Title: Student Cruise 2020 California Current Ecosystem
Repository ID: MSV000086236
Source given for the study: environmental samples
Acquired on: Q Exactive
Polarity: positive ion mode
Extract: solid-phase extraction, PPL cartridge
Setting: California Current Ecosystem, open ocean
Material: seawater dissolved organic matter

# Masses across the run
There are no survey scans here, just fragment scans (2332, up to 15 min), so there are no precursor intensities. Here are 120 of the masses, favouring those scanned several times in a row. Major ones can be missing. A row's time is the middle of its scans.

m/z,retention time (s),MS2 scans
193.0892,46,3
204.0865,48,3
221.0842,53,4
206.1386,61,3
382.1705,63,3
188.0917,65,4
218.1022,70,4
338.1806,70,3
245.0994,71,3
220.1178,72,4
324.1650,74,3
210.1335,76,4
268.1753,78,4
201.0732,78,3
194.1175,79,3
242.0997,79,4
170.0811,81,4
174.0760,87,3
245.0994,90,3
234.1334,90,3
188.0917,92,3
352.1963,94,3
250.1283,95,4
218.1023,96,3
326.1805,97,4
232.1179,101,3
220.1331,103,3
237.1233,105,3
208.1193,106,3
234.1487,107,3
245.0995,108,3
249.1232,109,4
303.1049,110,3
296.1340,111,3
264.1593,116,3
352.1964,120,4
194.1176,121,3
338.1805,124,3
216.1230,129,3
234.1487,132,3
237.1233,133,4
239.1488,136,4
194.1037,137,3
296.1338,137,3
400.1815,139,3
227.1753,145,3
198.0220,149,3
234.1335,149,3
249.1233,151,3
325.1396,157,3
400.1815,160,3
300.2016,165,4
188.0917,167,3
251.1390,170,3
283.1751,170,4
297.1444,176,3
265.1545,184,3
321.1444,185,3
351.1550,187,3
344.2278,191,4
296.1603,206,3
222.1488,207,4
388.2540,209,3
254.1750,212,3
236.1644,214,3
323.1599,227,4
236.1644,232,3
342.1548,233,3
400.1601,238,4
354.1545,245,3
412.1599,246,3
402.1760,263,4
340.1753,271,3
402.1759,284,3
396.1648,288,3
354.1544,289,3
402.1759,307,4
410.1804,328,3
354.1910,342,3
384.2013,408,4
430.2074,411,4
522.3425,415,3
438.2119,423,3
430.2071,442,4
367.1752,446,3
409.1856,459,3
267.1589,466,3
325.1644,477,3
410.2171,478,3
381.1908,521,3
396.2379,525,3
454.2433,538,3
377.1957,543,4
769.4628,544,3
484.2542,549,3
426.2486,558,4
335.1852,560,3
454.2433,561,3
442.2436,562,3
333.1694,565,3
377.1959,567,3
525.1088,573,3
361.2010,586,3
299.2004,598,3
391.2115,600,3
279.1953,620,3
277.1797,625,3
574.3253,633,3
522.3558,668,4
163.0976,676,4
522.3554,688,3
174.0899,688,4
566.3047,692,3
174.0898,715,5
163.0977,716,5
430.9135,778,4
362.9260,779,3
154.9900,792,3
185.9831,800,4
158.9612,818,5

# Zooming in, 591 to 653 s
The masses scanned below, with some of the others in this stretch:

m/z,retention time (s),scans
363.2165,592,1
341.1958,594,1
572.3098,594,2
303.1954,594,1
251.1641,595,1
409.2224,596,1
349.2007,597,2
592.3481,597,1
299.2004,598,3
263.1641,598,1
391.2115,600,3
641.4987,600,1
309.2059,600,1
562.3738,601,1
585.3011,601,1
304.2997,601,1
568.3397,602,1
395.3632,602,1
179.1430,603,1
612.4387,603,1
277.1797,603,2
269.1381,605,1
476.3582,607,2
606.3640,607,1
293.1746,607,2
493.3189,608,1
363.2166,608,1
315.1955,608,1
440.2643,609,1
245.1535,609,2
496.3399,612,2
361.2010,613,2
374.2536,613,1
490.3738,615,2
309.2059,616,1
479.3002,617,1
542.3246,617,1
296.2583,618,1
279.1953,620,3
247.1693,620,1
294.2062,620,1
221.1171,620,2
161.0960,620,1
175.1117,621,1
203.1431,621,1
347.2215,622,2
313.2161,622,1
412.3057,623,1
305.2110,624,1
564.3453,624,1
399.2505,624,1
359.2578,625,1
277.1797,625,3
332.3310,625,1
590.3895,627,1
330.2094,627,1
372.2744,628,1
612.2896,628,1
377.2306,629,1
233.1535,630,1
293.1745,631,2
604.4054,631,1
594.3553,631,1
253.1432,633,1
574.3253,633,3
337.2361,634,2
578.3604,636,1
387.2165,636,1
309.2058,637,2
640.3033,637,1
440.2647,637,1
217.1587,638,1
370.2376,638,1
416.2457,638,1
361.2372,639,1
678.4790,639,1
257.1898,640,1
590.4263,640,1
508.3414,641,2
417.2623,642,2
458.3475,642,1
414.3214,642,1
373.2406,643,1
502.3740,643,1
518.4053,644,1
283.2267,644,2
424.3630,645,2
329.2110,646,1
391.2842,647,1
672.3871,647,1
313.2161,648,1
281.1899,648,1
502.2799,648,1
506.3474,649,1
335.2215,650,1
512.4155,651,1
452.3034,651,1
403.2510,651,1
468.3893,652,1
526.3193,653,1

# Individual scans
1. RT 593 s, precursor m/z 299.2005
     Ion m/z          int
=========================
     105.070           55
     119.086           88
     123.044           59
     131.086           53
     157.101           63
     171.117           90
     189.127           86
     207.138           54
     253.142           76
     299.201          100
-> The ion is C20H27O2+. Confidence 1.00.
Fragment ions: 299.201 = C20H27O2+ (precursor); 207.138 = C13H19O2+ (loss of C7H8); 189.127 = C13H17O+; 171.117 = C13H15+; 157.101 = C12H13+; 131.086 = C10H11+; 123.044 = C7H7O2+; 119.086 = C9H11+; 105.070 = C8H9+

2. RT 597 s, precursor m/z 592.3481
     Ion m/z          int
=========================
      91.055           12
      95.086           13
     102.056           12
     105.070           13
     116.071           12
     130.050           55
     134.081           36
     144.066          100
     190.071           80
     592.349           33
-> Best ion formula, uncertain: C32H50NO9+. This scan alone may not settle the call. Confidence 0.74.
Fragment ions: 592.349 = C32H50NO9+ (precursor); 190.071 = C7H12NO5+; 144.066 = C6H10NO3+; 134.081 = C5H12NO3+; 130.050 = C5H8NO3+; 116.071 = C5H10NO2+; 105.070 = C8H9+; 102.056 = C4H8NO2+; 95.086 = C7H11+; 91.055 = C7H7+

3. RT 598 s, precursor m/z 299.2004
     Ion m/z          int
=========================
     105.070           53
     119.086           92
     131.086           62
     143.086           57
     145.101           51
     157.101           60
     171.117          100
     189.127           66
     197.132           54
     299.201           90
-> The ion is C20H27O2+. Confidence 1.00.
Fragment ions: 299.201 = C20H27O2+ (precursor); 197.132 = C15H17+; 189.127 = C13H17O+; 171.117 = C13H15+; 157.101 = C12H13+; 145.101 = C11H13+; 143.086 = C11H11+; 131.086 = C10H11+; 119.086 = C9H11+; 105.070 = C8H9+

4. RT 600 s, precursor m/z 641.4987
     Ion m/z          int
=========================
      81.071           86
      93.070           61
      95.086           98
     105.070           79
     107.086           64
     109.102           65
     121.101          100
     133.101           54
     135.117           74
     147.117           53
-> C37H69O8+; most likely C37H68O8 as [M+H]+. No structure assigned. Confidence 0.89.
Fragment ions: 147.117 = C11H15+; 135.117 = C10H15+; 133.101 = C10H13+; 121.101 = C9H13+; 109.102 = C8H13+; 107.086 = C8H11+; 105.070 = C8H9+; 95.086 = C7H11+; 93.070 = C7H9+; 81.071 = C6H9+

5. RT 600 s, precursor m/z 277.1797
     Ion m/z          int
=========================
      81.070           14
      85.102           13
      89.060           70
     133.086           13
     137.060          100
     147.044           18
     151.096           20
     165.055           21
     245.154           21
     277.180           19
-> The ion is C17H25O3+. Confidence 1.00.
Fragment ions: 277.180 = C17H25O3+ (precursor); 245.154 = C16H21O2+ (loss of CH4O); 165.055 = C9H9O3+; 147.044 = C9H7O2+; 137.060 = C8H9O2+; 85.102 = C6H13+; 81.070 = C6H9+

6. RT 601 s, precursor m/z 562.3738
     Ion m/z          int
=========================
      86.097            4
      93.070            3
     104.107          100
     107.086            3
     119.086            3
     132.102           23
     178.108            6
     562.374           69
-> Tentatively LDGCC 22:6, CCC=CCC=CCC=CCC=CCC=CCC=CCCC(=O)OCC(O)COC(OCC[N+](C)(C)C)C(=O)[O-] or a related isomer (C32H51NO7, [M+H]+). Confidence 0.65.
Fragment ions: 562.374 = C32H52NO7+ (precursor); 178.108 = C7H16NO4+; 132.102 = C6H14NO2+; 104.107 = C5H14NO+; 86.097 = C5H12N+

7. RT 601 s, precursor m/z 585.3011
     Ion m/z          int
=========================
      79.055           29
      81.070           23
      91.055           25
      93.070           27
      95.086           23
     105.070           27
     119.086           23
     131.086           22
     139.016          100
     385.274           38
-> By mass alone: 131.086 C10H11+, 119.086 C9H11+, 105.070 C8H9+, 95.086 C7H11+, 93.070 C7H9+, 91.055 C7H7+, 81.070 C6H9+, 79.055 C6H7+. Possible markers: 91.055 (benzyl or tropylium). Formula candidates: C26H50O12P+ 0.29; C31H46NaO9+ 0.14.

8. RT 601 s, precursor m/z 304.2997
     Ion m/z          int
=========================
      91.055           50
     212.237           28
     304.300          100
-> [M]+ of C21H38N: Benzododecinium, CCCCCCCCCCCC[N+](C)(C)Cc1ccccc1, or an isomer much like it. Confidence 0.97. Class: Benzene and substituted derivatives.
Fragment ions: 304.300 = C21H38N+ (precursor); 212.237 = C14H30N+ (loss of C7H8); 91.055 = C7H7+

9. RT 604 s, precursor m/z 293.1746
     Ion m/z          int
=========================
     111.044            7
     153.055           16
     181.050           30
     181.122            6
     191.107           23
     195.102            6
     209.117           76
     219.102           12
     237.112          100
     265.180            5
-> The ion is C17H25O4+. Confidence 0.99.
Fragment ions: 265.180 = C16H25O3+ (loss of CO); 237.112 = C13H17O4+ (loss of C4H8); 219.102 = C13H15O3+ (loss of C4H10O); 209.117 = C12H17O3+ (loss of C5H8O); 195.102 = C11H15O3+ (loss of C6H10O); 191.107 = C12H15O2+; 181.122 = C11H17O2+; 181.050 = C9H9O4+; 153.055 = C8H9O3+; 111.044 = C6H7O2+

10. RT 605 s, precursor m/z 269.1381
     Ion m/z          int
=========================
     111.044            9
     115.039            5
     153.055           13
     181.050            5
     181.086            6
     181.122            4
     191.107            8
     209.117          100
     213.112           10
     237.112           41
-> The ion is C14H21O5+. Confidence 1.00.
Fragment ions: 237.112 = C13H17O4+ (loss of CH4O); 213.112 = C11H17O4+ (loss of C3H4O); 209.117 = C12H17O3+ (loss of C2H4O2); 191.107 = C12H15O2+ (loss of C2H6O3); 181.122 = C11H17O2+ (loss of C3H4O3); 181.086 = C10H13O3+ (loss of C4H8O2); 181.050 = C9H9O4+ (loss of C5H12O); 153.055 = C8H9O3+; 115.039 = C5H7O3+; 111.044 = C6H7O2+

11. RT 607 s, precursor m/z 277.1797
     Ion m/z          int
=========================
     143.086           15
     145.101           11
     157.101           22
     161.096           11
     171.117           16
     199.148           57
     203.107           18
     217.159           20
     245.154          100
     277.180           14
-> The ion is C17H25O3+. Confidence 1.00.
Fragment ions: 277.180 = C17H25O3+ (precursor); 245.154 = C16H21O2+ (loss of CH4O); 217.159 = C15H21O+ (loss of C2H4O2); 203.107 = C13H15O2+ (loss of C4H10O); 199.148 = C15H19+ (loss of C2H6O3); 171.117 = C13H15+; 161.096 = C11H13O+; 157.101 = C12H13+; 145.101 = C11H13+; 143.086 = C11H11+

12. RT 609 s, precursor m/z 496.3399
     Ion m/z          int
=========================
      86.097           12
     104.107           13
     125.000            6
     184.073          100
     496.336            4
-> lysophosphatidylcholine; LPC 16:0; C24H50NO7P; [M+H]+.
Fragment ions: 496.336 = C24H51NO7P+ (precursor); 184.073 = C5H15NO4P+; 125.000 = C2H6O4P+; 104.107 = C5H14NO+; 86.097 = C5H12N+

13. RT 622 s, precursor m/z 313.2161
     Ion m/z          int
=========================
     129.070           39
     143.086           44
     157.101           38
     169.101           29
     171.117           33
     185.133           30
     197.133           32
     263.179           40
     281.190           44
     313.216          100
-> The ion is C21H29O2+. Confidence 1.00.
Fragment ions: 313.216 = C21H29O2+ (precursor); 281.190 = C20H25O+ (loss of CH4O); 263.179 = C20H23+; 197.133 = C15H17+; 185.133 = C14H17+; 171.117 = C13H15+; 169.101 = C13H13+; 157.101 = C12H13+; 143.086 = C11H11+; 129.070 = C10H9+

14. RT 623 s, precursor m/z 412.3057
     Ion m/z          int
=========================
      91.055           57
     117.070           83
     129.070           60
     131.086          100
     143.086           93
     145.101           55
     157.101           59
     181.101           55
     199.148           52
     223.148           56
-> The ion is C23H42NO5+. Confidence 0.91.
Fragment ions: 223.148 = C17H19+; 199.148 = C15H19+; 181.101 = C14H13+; 157.101 = C12H13+; 145.101 = C11H13+; 143.086 = C11H11+; 131.086 = C10H11+; 129.070 = C10H9+; 117.070 = C9H9+; 91.055 = C7H7+

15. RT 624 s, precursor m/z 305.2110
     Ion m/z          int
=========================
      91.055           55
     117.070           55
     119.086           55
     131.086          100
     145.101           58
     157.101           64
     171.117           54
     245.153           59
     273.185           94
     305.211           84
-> The ion is C19H29O3+. Confidence 1.00.
Fragment ions: 305.211 = C19H29O3+ (precursor); 273.185 = C18H25O2+ (loss of CH4O); 171.117 = C13H15+; 157.101 = C12H13+; 145.101 = C11H13+; 131.086 = C10H11+; 119.086 = C9H11+; 117.070 = C9H9+; 91.055 = C7H7+

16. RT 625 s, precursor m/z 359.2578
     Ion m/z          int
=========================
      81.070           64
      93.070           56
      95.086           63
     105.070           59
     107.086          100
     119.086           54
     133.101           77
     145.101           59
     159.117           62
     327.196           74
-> The ion is C23H35O3+. Confidence 0.99.
Fragment ions: 159.117 = C12H15+; 145.101 = C11H13+; 133.101 = C10H13+; 119.086 = C9H11+; 107.086 = C8H11+; 105.070 = C8H9+; 95.086 = C7H11+; 93.070 = C7H9+; 81.070 = C6H9+

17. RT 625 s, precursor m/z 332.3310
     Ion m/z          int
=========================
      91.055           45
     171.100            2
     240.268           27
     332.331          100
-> The ion is C23H42N+. Confidence 1.00. Class: Benzene and substituted derivatives.
Fragment ions: 332.331 = C23H42N+ (precursor); 240.268 = C16H34N+ (loss of C7H8); 91.055 = C7H7+

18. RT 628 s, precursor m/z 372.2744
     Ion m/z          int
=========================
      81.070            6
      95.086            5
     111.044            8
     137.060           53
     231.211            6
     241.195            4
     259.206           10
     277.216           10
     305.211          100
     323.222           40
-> The ion is C20H38NO5+. Confidence 0.99.
Fragment ions: 323.222 = C19H31O4+; 305.211 = C19H29O3+; 277.216 = C18H29O2+; 259.206 = C18H27O+; 231.211 = C17H27+; 137.060 = C8H9O2+; 111.044 = C6H7O2+; 95.086 = C7H11+; 81.070 = C6H9+

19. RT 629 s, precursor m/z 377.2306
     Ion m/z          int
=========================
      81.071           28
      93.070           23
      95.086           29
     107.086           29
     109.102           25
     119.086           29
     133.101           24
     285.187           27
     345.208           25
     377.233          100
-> The ion is C22H33O5+. Confidence 1.00.
Fragment ions: 377.233 = C22H33O5+ (precursor); 345.208 = C21H29O4+ (loss of CH4O); 285.187 = C19H25O2+ (loss of C3H8O3); 133.101 = C10H13+; 119.086 = C9H11+; 109.102 = C8H13+; 107.086 = C8H11+; 95.086 = C7H11+; 93.070 = C7H9+; 81.071 = C6H9+

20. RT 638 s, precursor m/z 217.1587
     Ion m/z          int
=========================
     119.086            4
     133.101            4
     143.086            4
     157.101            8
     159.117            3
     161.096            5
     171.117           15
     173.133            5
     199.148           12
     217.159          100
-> The ion is C15H21O+. Confidence 1.00.
Fragment ions: 217.159 = C15H21O+ (precursor); 199.148 = C15H19+ (loss of H2O); 173.133 = C13H17+ (loss of C2H4O); 171.117 = C13H15+ (loss of C2H6O); 161.096 = C11H13O+ (loss of C4H8); 159.117 = C12H15+ (loss of C3H6O); 157.101 = C12H13+ (loss of C3H8O); 143.086 = C11H11+ (loss of C4H10O); 133.101 = C10H13+ (loss of C5H8O); 119.086 = C9H11+ (loss of C6H10O)

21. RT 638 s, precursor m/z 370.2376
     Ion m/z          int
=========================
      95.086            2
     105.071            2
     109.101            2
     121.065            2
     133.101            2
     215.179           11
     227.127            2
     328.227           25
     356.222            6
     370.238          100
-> The ion is C23H32NO3+. Confidence 1.00.
Fragment ions: 370.238 = C23H32NO3+ (precursor); 356.222 = C22H30NO3+ (loss of CH2); 328.227 = C21H30NO2+ (loss of C2H2O); 215.179 = C16H23+; 133.101 = C10H13+; 121.065 = C8H9O+; 109.101 = C8H13+; 105.071 = C8H9+; 95.086 = C7H11+

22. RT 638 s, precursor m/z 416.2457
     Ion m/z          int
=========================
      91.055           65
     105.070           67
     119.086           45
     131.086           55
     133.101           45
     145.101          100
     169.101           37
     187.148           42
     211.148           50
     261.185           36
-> C21H38NO5S+; most likely C21H34O5S as [M+NH4]+. No structure assigned. Confidence 0.75.
Fragment ions: 261.185 = C17H25O2+; 211.148 = C16H19+; 187.148 = C14H19+; 169.101 = C13H13+; 145.101 = C11H13+; 133.101 = C10H13+; 131.086 = C10H11+; 119.086 = C9H11+; 105.070 = C8H9+; 91.055 = C7H7+

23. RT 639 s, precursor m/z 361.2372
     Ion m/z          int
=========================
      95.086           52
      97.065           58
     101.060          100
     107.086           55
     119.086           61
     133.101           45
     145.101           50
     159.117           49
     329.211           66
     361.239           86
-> The ion is C22H33O4+. Confidence 1.00.
Fragment ions: 361.239 = C22H33O4+ (precursor); 329.211 = C21H29O3+ (loss of CH4O); 159.117 = C12H15+; 145.101 = C11H13+; 133.101 = C10H13+; 119.086 = C9H11+; 107.086 = C8H11+; 101.060 = C5H9O2+; 97.065 = C6H9O+; 95.086 = C7H11+

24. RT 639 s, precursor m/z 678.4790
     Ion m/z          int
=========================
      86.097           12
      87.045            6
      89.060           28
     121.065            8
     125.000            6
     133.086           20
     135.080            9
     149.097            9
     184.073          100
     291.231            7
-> By mass alone: 149.097 C10H13O+, 133.086 C6H13O3+, 121.065 C8H9O+, 89.060 C4H9O2+, 87.045 C4H7O2+, 86.097 C5H12N+. Possible markers: 133.086 (polyethylene glycol unit), 89.060 (polyethylene glycol unit).

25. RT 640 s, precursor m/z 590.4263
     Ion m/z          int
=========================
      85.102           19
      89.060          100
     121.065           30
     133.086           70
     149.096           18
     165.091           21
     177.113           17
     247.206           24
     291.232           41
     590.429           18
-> The ion is C31H60NO9+. Confidence 1.00. Class: Phenol ethers.
Fragment ions: 590.429 = C31H60NO9+ (precursor); 291.232 = C19H31O2+; 247.206 = C17H27O+; 165.091 = C10H13O2+; 149.096 = C10H13O+; 121.065 = C8H9O+; 85.102 = C6H13+

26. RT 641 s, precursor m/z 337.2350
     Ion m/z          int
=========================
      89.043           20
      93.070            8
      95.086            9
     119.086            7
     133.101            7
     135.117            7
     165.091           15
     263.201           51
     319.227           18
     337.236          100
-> Best ion formula, uncertain: C18H34NaO4+. Another ion of the same compound would help confirm this. Confidence 0.65.
Fragment ions: 337.236 = C18H34NaO4+ (precursor); 263.201 = C17H27O2+; 165.091 = C10H13O2+; 135.117 = C10H15+; 133.101 = C10H13+; 119.086 = C9H11+; 95.086 = C7H11+; 93.070 = C7H9+

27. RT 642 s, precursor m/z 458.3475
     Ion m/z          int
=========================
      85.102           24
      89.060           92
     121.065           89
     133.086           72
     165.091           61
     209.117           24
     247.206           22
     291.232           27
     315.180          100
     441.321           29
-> C25H48NO6+; most likely C25H44O6 as [M+NH4]+. No structure assigned. Confidence 0.98.
Chance of each structure for C25H44O6 [M+NH4]+: CCCCCCC(C)(C)c1ccc(OCCOCCOCCOCCOCCO)cc1: 28%; CCCCCCCCCc1ccc(OCCOCCOCCOCCOCCO)cc1: 14%; other: 58%
Fragment ions: 441.321 = C25H45O6+ (loss of NH3); 315.180 = C16H27O6+; 247.206 = C17H27O+; 209.117 = C12H17O3+; 165.091 = C10H13O2+; 121.065 = C8H9O+; 85.102 = C6H13+

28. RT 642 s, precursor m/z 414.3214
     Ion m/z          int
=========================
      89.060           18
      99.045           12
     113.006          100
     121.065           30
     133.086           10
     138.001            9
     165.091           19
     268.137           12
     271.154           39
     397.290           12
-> C23H44NO5+; most likely C23H40O5 as [M+NH4]+. No structure assigned. Confidence 0.99.
Fragment ions: 271.154 = C14H23O5+; 165.091 = C10H13O2+; 121.065 = C8H9O+; 99.045 = C5H7O2+

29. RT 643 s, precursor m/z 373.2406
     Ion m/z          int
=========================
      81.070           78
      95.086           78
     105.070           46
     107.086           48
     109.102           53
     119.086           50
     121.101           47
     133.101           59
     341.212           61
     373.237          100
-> By mass alone: 133.101 C10H13+, 121.101 C9H13+, 119.086 C9H11+, 109.102 C8H13+, 107.086 C8H11+, 105.070 C8H9+, 95.086 C7H11+, 81.070 C6H9+.

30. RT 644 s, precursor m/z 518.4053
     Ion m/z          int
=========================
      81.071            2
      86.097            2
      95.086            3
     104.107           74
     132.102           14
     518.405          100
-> Tentatively LDGCC 18:0, CCCCCCCCCCCCCCCCCC(=O)OCC(O)COC(OCC[N+](C)(C)C)C(=O)[O-] or a related isomer (C28H55NO7, [M+H]+). Confidence 0.58.
Fragment ions: 518.405 = C28H56NO7+ (precursor); 132.102 = C6H14NO2+; 104.107 = C5H14NO+

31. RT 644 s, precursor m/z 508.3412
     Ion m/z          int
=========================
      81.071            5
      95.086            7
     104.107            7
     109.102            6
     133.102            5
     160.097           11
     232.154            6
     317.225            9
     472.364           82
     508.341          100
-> By mass alone: 133.102 C10H13+, 109.102 C8H13+, 104.107 C5H14NO+, 95.086 C7H11+, 81.071 C6H9+.

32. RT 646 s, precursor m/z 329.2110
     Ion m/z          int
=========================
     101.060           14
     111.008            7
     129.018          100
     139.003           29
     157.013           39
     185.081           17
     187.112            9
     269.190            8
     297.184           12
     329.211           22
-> The ion is C21H29O3+. This scan alone may not settle the call. Some main peaks are unassigned, so the spectrum may be mixed.

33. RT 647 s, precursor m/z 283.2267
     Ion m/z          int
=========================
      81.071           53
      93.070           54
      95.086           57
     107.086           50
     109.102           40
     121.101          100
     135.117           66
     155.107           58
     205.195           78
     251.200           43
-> The ion is C17H31O3+. Confidence 0.99.
Fragment ions: 251.200 = C16H27O2+ (loss of CH4O); 205.195 = C15H25+ (loss of C2H6O3); 155.107 = C9H15O2+; 135.117 = C10H15+; 121.101 = C9H13+; 109.102 = C8H13+; 107.086 = C8H11+; 95.086 = C7H11+; 93.070 = C7H9+; 81.071 = C6H9+

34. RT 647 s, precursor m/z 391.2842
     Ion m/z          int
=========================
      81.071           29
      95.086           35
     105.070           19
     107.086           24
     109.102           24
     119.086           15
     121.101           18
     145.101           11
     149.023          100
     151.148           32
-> C24H39O4+; most likely C24H38O4 as [M+H]+. No structure assigned. Confidence 0.84.
Chance of each structure for C24H38O4 [M+H]+: Dioctyl Phthalate, CCCCCCCCOC(=O)c1ccccc1C(=O)OCCCCCCCC: 14%; dimethyl docosa-10,12-diynedioate, COC(=O)CCCCCCCCC#CC#CCCCCCCCCC(=O)OC: 6%; Diisooctyl phthalate, CC(C)CCCCCOC(=O)c1ccccc1C(=O)OCCCCCC(C)C: 4%; Apocholic acid, CC(CCC(=O)O)C1CCC2=C3CCC4CC(O)CCC4(C)C3CC(O)C21C: 3%; other: 73%
Fragment ions: 151.148 = C11H19+; 149.023 = C8H5O3+; 145.101 = C11H13+; 121.101 = C9H13+; 119.086 = C9H11+; 109.102 = C8H13+; 107.086 = C8H11+; 105.070 = C8H9+; 95.086 = C7H11+; 81.071 = C6H9+

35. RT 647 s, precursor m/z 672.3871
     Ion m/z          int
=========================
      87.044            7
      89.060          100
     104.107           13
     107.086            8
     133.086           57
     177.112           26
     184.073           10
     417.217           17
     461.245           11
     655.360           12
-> By mass alone: 133.086 C6H13O3+, 107.086 C8H11+, 104.107 C5H14NO+, 89.060 C4H9O2+, 87.044 C4H7O2+. Possible markers: 133.086 (polyethylene glycol unit), 89.060 (polyethylene glycol unit). Formula candidates: C36H54N3O9+ 0.10.

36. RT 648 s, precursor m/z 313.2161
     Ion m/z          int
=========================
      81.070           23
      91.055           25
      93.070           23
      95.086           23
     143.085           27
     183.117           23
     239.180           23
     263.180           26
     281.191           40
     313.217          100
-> The ion is C21H29O2+. Confidence 1.00.
Fragment ions: 313.217 = C21H29O2+ (precursor); 281.191 = C20H25O+ (loss of CH4O); 263.180 = C20H23+; 239.180 = C18H23+ (loss of C3H6O2); 183.117 = C14H15+; 143.085 = C11H11+; 95.086 = C7H11+; 93.070 = C7H9+; 91.055 = C7H7+; 81.070 = C6H9+

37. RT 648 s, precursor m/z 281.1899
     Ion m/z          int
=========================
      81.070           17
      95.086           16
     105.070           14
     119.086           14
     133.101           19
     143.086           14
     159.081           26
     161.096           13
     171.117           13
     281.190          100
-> The ion is C20H25O+. Confidence 1.00.
Fragment ions: 281.190 = C20H25O+ (precursor); 171.117 = C13H15+; 161.096 = C11H13O+; 159.081 = C11H11O+; 143.086 = C11H11+; 133.101 = C10H13+; 119.086 = C9H11+; 105.070 = C8H9+; 95.086 = C7H11+; 81.070 = C6H9+

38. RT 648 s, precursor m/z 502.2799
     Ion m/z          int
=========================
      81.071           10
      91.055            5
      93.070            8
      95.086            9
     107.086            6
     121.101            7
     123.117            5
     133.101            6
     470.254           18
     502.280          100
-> C28H40NO7+; most likely C28H39NO7 as [M+H]+. No structure assigned. Confidence 0.71.
Fragment ions: 502.280 = C28H40NO7+ (precursor); 470.254 = C27H36NO6+ (loss of CH4O); 133.101 = C10H13+; 123.117 = C9H15+; 121.101 = C9H13+; 107.086 = C8H11+; 95.086 = C7H11+; 93.070 = C7H9+; 91.055 = C7H7+; 81.071 = C6H9+

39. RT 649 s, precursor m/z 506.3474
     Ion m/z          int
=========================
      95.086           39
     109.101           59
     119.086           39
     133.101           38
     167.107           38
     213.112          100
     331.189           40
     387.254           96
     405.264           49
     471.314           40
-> C29H48NO6+; most likely C29H44O6 as [M+NH4]+. No structure assigned. Confidence 0.89.
Fragment ions: 471.314 = C29H43O5+ (loss of H2O + NH3); 405.264 = C24H37O5+; 387.254 = C24H35O4+; 213.112 = C11H17O4+; 167.107 = C10H15O2+; 133.101 = C10H13+; 119.086 = C9H11+; 109.101 = C8H13+; 95.086 = C7H11+

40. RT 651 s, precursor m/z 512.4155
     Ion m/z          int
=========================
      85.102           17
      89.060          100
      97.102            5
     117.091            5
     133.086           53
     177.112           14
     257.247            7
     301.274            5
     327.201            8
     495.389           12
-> [M+NH4]+ of C26H54O8; probably Dodecylheptaglycol, CCCCCCCCCCCCOCCOCCOCCOCCOCCOCCOCCO or a near isomer. Confidence 0.70. Class: Organooxygen compounds.
Fragment ions: 495.389 = C26H55O8+ (loss of NH3); 327.201 = C14H31O8+; 257.247 = C16H33O2+; 177.112 = C8H17O4+; 133.086 = C6H13O3+; 117.091 = C6H13O2+; 97.102 = C7H13+; 89.060 = C4H9O2+; 85.102 = C6H13+

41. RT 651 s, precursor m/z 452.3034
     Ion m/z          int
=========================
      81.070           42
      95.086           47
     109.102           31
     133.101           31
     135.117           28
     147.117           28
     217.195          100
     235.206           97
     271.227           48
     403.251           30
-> C22H46NO6S+; most likely C22H42O6S as [M+NH4]+. No structure assigned. Confidence 0.88.
Fragment ions: 403.251 = C21H39O5S+; 271.227 = C16H31O3+; 235.206 = C16H27O+; 217.195 = C16H25+; 147.117 = C11H15+; 135.117 = C10H15+; 133.101 = C10H13+; 109.102 = C8H13+; 95.086 = C7H11+; 81.070 = C6H9+

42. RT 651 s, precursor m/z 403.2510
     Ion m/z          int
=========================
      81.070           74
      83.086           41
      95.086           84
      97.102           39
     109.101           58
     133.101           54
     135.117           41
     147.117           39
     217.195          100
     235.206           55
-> Best ion formula, uncertain: C21H39O5S+. Another ion of the same compound would help confirm this. Confidence 0.82.
Fragment ions: 235.206 = C16H27O+; 217.195 = C16H25+; 147.117 = C11H15+; 135.117 = C10H15+; 133.101 = C10H13+; 109.101 = C8H13+; 97.102 = C7H13+; 95.086 = C7H11+; 83.086 = C6H11+; 81.070 = C6H9+

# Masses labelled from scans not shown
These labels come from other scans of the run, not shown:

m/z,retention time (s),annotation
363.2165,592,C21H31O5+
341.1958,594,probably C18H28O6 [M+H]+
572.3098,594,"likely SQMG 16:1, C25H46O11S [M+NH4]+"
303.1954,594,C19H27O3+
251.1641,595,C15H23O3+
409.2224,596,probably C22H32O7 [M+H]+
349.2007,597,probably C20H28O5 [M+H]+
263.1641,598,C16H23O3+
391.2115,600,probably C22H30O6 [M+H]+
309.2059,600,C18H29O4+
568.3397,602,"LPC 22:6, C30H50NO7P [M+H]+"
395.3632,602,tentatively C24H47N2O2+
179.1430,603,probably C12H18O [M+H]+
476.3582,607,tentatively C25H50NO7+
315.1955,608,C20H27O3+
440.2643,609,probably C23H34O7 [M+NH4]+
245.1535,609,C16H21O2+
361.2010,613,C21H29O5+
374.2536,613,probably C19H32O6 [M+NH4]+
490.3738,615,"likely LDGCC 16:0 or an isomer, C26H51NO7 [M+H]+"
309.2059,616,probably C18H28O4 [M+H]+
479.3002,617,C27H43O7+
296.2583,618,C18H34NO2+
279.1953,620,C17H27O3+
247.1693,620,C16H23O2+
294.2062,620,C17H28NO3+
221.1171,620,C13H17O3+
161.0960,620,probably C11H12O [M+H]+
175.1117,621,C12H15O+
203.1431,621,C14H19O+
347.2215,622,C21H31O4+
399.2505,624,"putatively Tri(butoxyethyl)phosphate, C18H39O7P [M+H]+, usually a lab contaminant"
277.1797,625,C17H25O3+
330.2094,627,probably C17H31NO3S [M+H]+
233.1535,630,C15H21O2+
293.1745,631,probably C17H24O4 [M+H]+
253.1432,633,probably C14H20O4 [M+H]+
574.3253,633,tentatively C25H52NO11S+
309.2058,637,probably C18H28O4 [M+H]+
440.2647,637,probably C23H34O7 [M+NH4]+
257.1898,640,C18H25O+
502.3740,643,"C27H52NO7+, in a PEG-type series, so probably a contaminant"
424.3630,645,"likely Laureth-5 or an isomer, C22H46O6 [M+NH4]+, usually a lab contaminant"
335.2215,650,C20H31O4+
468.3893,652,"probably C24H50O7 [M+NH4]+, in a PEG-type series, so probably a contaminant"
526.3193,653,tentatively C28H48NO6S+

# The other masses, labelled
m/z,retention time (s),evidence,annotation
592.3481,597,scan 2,tentatively C32H50NO9+
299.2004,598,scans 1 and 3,C20H27O2+
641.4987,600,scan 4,probably C37H68O8 [M+H]+
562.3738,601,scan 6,"tentatively LDGCC 22:6 or an isomer, C32H51NO7 [M+H]+"
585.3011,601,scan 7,unlabelled
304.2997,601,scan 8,"Benzododecinium or an isomer, C21H38N [M]+, usually a lab contaminant"
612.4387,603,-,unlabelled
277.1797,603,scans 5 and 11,C17H25O3+
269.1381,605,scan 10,C14H21O5+
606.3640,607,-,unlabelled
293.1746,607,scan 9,C17H25O4+
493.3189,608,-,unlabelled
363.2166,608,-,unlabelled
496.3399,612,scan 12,"LPC 16:0, C24H50NO7P [M+H]+"
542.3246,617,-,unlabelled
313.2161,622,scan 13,C21H29O2+
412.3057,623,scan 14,C23H42NO5+
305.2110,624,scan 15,C19H29O3+
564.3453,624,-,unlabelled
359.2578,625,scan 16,C23H35O3+
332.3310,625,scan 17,C23H42N+
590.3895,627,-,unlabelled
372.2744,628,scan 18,C20H38NO5+
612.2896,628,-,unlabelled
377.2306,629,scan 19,C22H33O5+
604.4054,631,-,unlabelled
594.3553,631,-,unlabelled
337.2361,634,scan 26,tentatively C18H34NaO4+
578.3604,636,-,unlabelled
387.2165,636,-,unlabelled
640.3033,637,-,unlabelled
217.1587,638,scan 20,C15H21O+
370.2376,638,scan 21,C23H32NO3+
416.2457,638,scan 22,probably C21H34O5S [M+NH4]+
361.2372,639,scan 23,C22H33O4+
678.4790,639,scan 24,unlabelled
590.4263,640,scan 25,"C31H60NO9+, in a PEG-type series, so probably a contaminant"
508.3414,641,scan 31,unlabelled
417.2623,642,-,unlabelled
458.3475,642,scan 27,"probably C25H44O6 [M+NH4]+, in a PEG-type series, so probably a contaminant"
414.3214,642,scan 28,"probably C23H40O5 [M+NH4]+, in a PEG-type series, so probably a contaminant"
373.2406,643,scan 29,unlabelled
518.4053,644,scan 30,"tentatively LDGCC 18:0 or an isomer, C28H55NO7 [M+H]+"
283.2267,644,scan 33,C17H31O3+
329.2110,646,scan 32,probably C21H29O3+ (the spectrum may be mixed)
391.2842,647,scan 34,probably C24H38O4 [M+H]+
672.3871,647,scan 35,unlabelled
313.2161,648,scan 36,C21H29O2+
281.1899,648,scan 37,C20H25O+
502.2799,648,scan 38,probably C28H39NO7 [M+H]+
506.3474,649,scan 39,probably C29H44O6 [M+NH4]+
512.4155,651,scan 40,"likely Dodecylheptaglycol or an isomer, C26H54O8 [M+NH4]+, usually a lab contaminant"
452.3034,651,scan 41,probably C22H42O6S [M+NH4]+
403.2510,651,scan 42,tentatively C21H39O5S+